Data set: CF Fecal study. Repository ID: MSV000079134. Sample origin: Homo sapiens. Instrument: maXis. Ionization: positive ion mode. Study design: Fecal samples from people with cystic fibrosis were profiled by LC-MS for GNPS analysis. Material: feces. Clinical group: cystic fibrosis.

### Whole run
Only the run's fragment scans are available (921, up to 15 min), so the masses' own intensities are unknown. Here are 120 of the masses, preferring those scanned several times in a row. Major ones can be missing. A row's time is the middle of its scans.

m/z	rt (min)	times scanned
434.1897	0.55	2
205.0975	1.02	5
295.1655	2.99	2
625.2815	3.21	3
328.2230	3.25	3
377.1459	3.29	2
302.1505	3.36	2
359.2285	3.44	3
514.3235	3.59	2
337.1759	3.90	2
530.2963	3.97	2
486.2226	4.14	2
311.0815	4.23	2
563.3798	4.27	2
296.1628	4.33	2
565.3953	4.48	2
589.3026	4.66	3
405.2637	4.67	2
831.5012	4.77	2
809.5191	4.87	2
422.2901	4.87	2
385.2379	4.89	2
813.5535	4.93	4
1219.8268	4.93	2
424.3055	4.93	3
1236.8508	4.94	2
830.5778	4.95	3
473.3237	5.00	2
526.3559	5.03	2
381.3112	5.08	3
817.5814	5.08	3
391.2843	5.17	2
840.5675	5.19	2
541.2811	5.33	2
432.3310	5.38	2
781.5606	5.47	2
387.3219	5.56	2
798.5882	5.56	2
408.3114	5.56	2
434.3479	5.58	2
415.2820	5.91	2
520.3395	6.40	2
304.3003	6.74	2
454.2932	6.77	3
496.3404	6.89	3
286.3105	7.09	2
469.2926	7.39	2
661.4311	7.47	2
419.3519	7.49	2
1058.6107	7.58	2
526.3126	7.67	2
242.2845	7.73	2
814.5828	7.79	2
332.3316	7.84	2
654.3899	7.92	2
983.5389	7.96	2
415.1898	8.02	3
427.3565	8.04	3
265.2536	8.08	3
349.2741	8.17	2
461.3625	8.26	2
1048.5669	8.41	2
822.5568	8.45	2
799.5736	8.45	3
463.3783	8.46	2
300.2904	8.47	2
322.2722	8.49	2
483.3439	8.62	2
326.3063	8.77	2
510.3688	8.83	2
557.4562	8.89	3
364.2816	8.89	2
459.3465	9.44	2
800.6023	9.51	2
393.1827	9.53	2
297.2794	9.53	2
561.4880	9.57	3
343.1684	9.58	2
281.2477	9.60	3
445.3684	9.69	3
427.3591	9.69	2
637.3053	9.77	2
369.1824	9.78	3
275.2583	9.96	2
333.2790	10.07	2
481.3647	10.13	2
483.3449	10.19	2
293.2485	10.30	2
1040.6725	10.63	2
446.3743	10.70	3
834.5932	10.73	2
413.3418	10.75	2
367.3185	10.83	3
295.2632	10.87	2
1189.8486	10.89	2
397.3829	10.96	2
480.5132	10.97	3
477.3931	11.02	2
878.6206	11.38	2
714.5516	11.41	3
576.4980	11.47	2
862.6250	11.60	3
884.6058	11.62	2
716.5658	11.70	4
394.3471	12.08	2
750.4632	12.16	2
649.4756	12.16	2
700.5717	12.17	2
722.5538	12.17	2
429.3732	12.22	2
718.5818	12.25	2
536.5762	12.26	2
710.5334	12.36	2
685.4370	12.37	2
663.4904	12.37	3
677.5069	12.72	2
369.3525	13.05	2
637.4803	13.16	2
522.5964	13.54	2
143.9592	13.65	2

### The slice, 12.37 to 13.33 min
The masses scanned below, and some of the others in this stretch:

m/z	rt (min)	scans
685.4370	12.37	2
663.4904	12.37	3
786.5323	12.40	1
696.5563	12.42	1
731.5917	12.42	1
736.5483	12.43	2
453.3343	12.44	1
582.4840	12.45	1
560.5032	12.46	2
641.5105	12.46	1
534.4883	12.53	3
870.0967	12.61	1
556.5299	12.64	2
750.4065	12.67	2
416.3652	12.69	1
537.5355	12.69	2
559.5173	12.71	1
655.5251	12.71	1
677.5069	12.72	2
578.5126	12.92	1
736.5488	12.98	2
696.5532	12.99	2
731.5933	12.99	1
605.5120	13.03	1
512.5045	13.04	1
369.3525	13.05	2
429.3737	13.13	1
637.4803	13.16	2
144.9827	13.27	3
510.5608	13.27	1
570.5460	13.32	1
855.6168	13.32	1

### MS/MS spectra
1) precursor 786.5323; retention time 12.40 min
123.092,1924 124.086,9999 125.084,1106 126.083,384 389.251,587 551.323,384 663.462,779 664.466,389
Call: Fragments with one fitting formula: 124.086 C6H10N3+, 123.092 C7H11N2+. Formula: undetermined. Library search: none.

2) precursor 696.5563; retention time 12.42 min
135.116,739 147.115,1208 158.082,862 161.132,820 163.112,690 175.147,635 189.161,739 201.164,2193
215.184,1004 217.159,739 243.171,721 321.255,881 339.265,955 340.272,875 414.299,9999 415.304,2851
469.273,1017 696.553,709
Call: Best ion formula, uncertain: C44H74NO5+. A better scan would help confirm this.
Peak assignments: 135.116: C10H15+; 158.082: C7H12NO3+; 161.132: C12H17+; 163.112: C11H15O+; 175.147: C13H19+; 201.164: C15H21+; 217.159: C15H21O+; 414.299: C26H40NO3+; 696.553: C44H74NO5+ precursor

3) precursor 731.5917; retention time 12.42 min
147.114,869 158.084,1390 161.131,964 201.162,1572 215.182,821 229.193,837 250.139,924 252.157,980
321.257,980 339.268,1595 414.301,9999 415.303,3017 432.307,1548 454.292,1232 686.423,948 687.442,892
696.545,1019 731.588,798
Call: Best ion formula, uncertain: C44H79N2O6+. Likely class: Steroids and steroid derivatives.
Peak assignments: 158.084: C10H10N2+•; 321.257: C24H33+; 339.268: C24H35O+; 414.301: C26H40NO3+; 731.588: C44H79N2O6+ precursor

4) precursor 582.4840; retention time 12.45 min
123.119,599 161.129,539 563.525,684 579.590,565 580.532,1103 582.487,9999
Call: Composition C36H65NNaO3+; not identified further. Another ion of the same compound would help confirm this.

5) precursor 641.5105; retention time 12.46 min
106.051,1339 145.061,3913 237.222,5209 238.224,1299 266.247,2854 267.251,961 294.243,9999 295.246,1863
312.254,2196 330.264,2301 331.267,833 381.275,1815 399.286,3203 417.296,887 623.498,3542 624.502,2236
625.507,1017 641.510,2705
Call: Likely formula C36H68N2O7 ([M+H]+, ion C36H69N2O7+). Likely class: Carboxylic acids and derivatives.
Peak assignments: 106.051: C3H8NO3+; 145.061: C5H9N2O3+; 237.222: C16H29O+; 266.247: C17H32NO+; 294.243: C18H32NO2+; 312.254: C18H34NO3+; 330.264: C18H36NO4+; 381.275: C21H37N2O4+; 399.286: C21H39N2O5+; 417.296: C21H41N2O6+; 623.498: C36H67N2O6+ (H2O lost); 641.510: C36H69N2O7+ precursor
Chance of each structure for C36H68N2O7 [M+H]+: Topostin D (D640), CCCCCCCCCCCCCC(CC(=O)NCC(=O)NC(CO)C(=O)O)OC(=O)CCCCCCCCCCCC(C)C (0.14); CC(C)CCCCCCCCCCCC(=O)OC(CCCCCCCCCCC(C)C)CC(=O)NCC(=O)NC(CO)C(=O)O (0.14); NAGlySer 15:0/16:0, CCCCCCCCCCCCCCC(=O)OC(CCCCCCCC)CCCCCCC(=O)NCC(=O)NC(CO)C(=O)O (0.04); other (0.68)

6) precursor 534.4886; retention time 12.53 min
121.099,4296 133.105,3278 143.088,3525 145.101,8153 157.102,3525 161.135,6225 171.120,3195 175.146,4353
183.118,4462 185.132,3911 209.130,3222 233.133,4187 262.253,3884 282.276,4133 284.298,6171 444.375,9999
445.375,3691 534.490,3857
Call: Best ion formula, uncertain: C34H64NO3+.

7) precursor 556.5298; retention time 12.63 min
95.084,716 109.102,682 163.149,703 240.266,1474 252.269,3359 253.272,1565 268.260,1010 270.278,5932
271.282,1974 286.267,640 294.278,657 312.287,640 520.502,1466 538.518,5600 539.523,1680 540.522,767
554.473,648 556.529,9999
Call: Likely formula C34H69NO4 ([M+H]+, ion C34H70NO4+). A better scan would help confirm this.
Peak assignments: 163.149: C12H19+; 252.269: C17H34N+; 270.278: C17H36NO+; 286.267: C21H34+•; 294.278: C19H36NO+; 538.518: C34H68NO3+ (H2O lost); 556.529: C34H70NO4+ precursor

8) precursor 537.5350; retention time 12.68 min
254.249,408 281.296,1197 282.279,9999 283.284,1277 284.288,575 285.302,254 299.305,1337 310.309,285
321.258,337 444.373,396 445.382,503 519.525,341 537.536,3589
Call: Tentatively N-[2-(hexadecanoylamino)ethyl]hexadecanamide, CCCCCCCCCCCCCCCC(=O)NCCNC(=O)CCCCCCCCCCCCCCC or a related isomer (C34H68N2O2, [M+H]+). Likely class: Fatty Acyls.
Peak assignments: 254.249: C16H32NO+; 281.296: C18H37N2+; 282.279: C18H36NO+; 299.305: C18H39N2O+; 537.536: C34H69N2O2+ precursor

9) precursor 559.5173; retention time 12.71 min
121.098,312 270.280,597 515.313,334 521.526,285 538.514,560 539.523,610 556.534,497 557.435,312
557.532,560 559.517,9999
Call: Comes out with scan 8, and the two masses fit one molecule, C34H68N2O2, as [M+H]+ there and [M+Na]+ here. The ion is then C34H68N2NaO2+.

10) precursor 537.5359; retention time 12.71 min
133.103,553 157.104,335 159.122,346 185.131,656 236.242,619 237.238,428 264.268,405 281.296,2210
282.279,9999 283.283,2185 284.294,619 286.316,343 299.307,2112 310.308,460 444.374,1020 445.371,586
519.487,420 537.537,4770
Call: Best ion formula, uncertain: C34H69N2O2+. This spectrum alone may not be enough to confirm it.
Peak assignments: 264.268: C18H34N+; 281.296: C18H37N2+; 282.279: C18H36NO+; 284.294: C18H38NO+; 299.307: C18H39N2O+; 537.537: C34H69N2O2+ precursor
Chance of each structure for C34H68N2O2 [M+H]+: N-[2-(hexadecanoylamino)ethyl]hexadecanamide, CCCCCCCCCCCCCCCC(=O)NCCNC(=O)CCCCCCCCCCCCCCC (0.48); other (0.52)

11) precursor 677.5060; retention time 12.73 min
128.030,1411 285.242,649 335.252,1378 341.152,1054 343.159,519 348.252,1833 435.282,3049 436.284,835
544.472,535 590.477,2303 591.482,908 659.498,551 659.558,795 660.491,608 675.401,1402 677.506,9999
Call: Best ion formula, uncertain: C37H70N2NaO7+.
Peak assignments: 285.242: C17H33O3+; 435.282: C22H40N2NaO5+; 659.498: C37H68N2NaO6+ (H2O lost); 677.506: C37H70N2NaO7+ precursor
Chance of each structure for C37H70N2O7 [M+Na]+: CC(C)CCCCCCCCCCCC(=O)OC(CCCCCCCCCCCC(C)C)CC(=O)NCC(=O)NC(CO)C(=O)O (0.29); other (0.71)

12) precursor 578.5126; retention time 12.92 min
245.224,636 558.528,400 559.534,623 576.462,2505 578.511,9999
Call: Composition C34H69NNaO4+; not identified further. Another ion of the same compound would help confirm this.

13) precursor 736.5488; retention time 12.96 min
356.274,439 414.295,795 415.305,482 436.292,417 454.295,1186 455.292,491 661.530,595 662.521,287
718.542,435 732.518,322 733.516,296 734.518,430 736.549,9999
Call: Likely formula C44H75NO6 ([M+Na]+, ion C44H75NNaO6+). Likely class: Steroids and steroid derivatives. A better scan would help confirm this.
Peak assignments: 436.292: C27H41NaO3+•; 661.530: C40H71NO6+•; 662.521: C42H71NaO4+•; 718.542: C44H73NNaO5+ (H2O lost); 736.549: C44H75NNaO6+ precursor
Chance of each structure for C44H75NO6 [M+Na]+: CCCCCCCCC=CCCCCCCCC(=O)OC1CCC2(C)C(CCC3C2CC(O)C2(C)C(C(C)CCC(=O)NCC(=O)O)CCC32)C1 (in silico) (0.06); CCCCCCCCC=CCCCCCCCC(=O)OC1CCC2(C)C(C1)CC(O)C1C2CCC2(C)C(C(C)CCC(=O)NCC(=O)O)CCC12 (in silico) (0.04); other (0.90)

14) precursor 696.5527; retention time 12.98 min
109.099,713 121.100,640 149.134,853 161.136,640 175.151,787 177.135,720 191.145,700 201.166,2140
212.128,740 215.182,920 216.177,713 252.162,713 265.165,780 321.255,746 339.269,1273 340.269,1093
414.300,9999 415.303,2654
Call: Best ion formula, uncertain: C44H74NO5+. A better scan would help confirm this.
Peak assignments: 121.100: C9H13+; 212.128: C11H18NO3+; 339.269: C24H35O+; 414.300: C26H40NO3+

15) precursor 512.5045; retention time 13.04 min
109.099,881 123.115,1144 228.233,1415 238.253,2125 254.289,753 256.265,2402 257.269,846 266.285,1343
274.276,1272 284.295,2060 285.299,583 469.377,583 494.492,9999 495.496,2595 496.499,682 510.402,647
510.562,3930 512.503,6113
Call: A weak lead: Cer 32:0;O2, C32H65NO3, [M+H]+. A better scan would help confirm this.
Peak assignments: 228.233: C14H30NO+; 238.253: C16H32N+; 256.265: C16H34NO+; 266.285: C18H36N+; 284.295: C18H38NO+; 494.492: C32H64NO2+ (H2O lost); 512.503: C32H66NO3+ precursor

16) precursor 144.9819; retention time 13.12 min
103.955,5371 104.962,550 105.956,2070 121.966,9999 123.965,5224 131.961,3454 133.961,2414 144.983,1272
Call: Reads as inorganic or metal-containing ion.

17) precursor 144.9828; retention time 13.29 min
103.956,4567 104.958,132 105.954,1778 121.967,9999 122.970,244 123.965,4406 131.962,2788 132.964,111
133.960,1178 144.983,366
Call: Reads as inorganic or metal-containing ion.

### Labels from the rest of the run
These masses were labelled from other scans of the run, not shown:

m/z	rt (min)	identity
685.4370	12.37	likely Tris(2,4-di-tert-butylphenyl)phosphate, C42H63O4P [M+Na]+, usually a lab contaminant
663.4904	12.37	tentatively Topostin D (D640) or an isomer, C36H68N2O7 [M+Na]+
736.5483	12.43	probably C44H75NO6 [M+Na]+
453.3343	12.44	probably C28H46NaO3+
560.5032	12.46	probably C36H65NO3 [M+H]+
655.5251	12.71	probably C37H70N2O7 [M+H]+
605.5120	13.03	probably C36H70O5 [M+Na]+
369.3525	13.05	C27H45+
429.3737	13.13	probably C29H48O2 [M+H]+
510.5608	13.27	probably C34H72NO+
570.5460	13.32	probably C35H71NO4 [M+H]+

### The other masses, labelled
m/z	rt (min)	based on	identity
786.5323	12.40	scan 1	unassigned
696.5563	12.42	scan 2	tentatively C44H74NO5+
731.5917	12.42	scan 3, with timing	probably [M+NH4]+ of the molecule that gives 736.5483 (C44H75NO6)
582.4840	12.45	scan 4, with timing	probably [M+Na]+ of the molecule that gives 560.5032 (C36H65NO3)
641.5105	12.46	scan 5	probably C36H68N2O7 [M+H]+
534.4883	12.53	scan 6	tentatively C34H64NO3+
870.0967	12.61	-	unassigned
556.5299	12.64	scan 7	probably C34H69NO4 [M+H]+
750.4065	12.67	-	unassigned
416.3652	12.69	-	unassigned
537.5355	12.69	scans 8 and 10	tentatively N-[2-(hexadecanoylamino)ethyl]hexadecanamide or an isomer, C34H68N2O2 [M+H]+, usually a lab contaminant
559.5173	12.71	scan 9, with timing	probably [M+Na]+ of the molecule that gives 537.5355 (tentatively N-[2-(hexadecanoylamino)ethyl]hexadecanamide or an isomer), usually a lab contaminant
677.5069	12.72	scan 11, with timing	probably [M+Na]+ of the molecule that gives 655.5251 (C37H70N2O7)
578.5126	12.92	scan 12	probably C34H69NNaO4+
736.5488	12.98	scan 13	probably C44H75NO6 [M+Na]+
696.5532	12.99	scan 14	tentatively C44H74NO5+
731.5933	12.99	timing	probably [M+NH4]+ of the molecule that gives 736.5488 (C44H75NO6)
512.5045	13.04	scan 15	tentatively Cer 32:0;O2, C32H65NO3 [M+H]+
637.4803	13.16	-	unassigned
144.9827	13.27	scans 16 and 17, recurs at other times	probably an inorganic or metal-containing ion (perhaps background, or a peak's tail)
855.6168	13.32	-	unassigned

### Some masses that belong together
- At 12.43 min, 2 masses probably come from one molecule, C44H75NO6: 736.5483 [M+Na]+ and 731.5917 [M+NH4]+.
- At 12.46 min, 2 masses probably come from one molecule, C36H65NO3: 560.5032 [M+H]+ and 582.4840 [M+Na]+.
- At 12.69 min, 2 masses probably come from one molecule, tentatively N-[2-(hexadecanoylamino)ethyl]hexadecanamide or an isomer (C34H68N2O2), usually a lab contaminant: 537.5355 [M+H]+ and 559.5173 [M+Na]+.
- At 12.71 min, 2 masses probably come from one molecule, C37H70N2O7: 655.5251 [M+H]+ and 677.5069 [M+Na]+.
- At 12.98 min, 2 masses probably come from one molecule, C44H75NO6: 736.5488 [M+Na]+ and 731.5933 [M+NH4]+.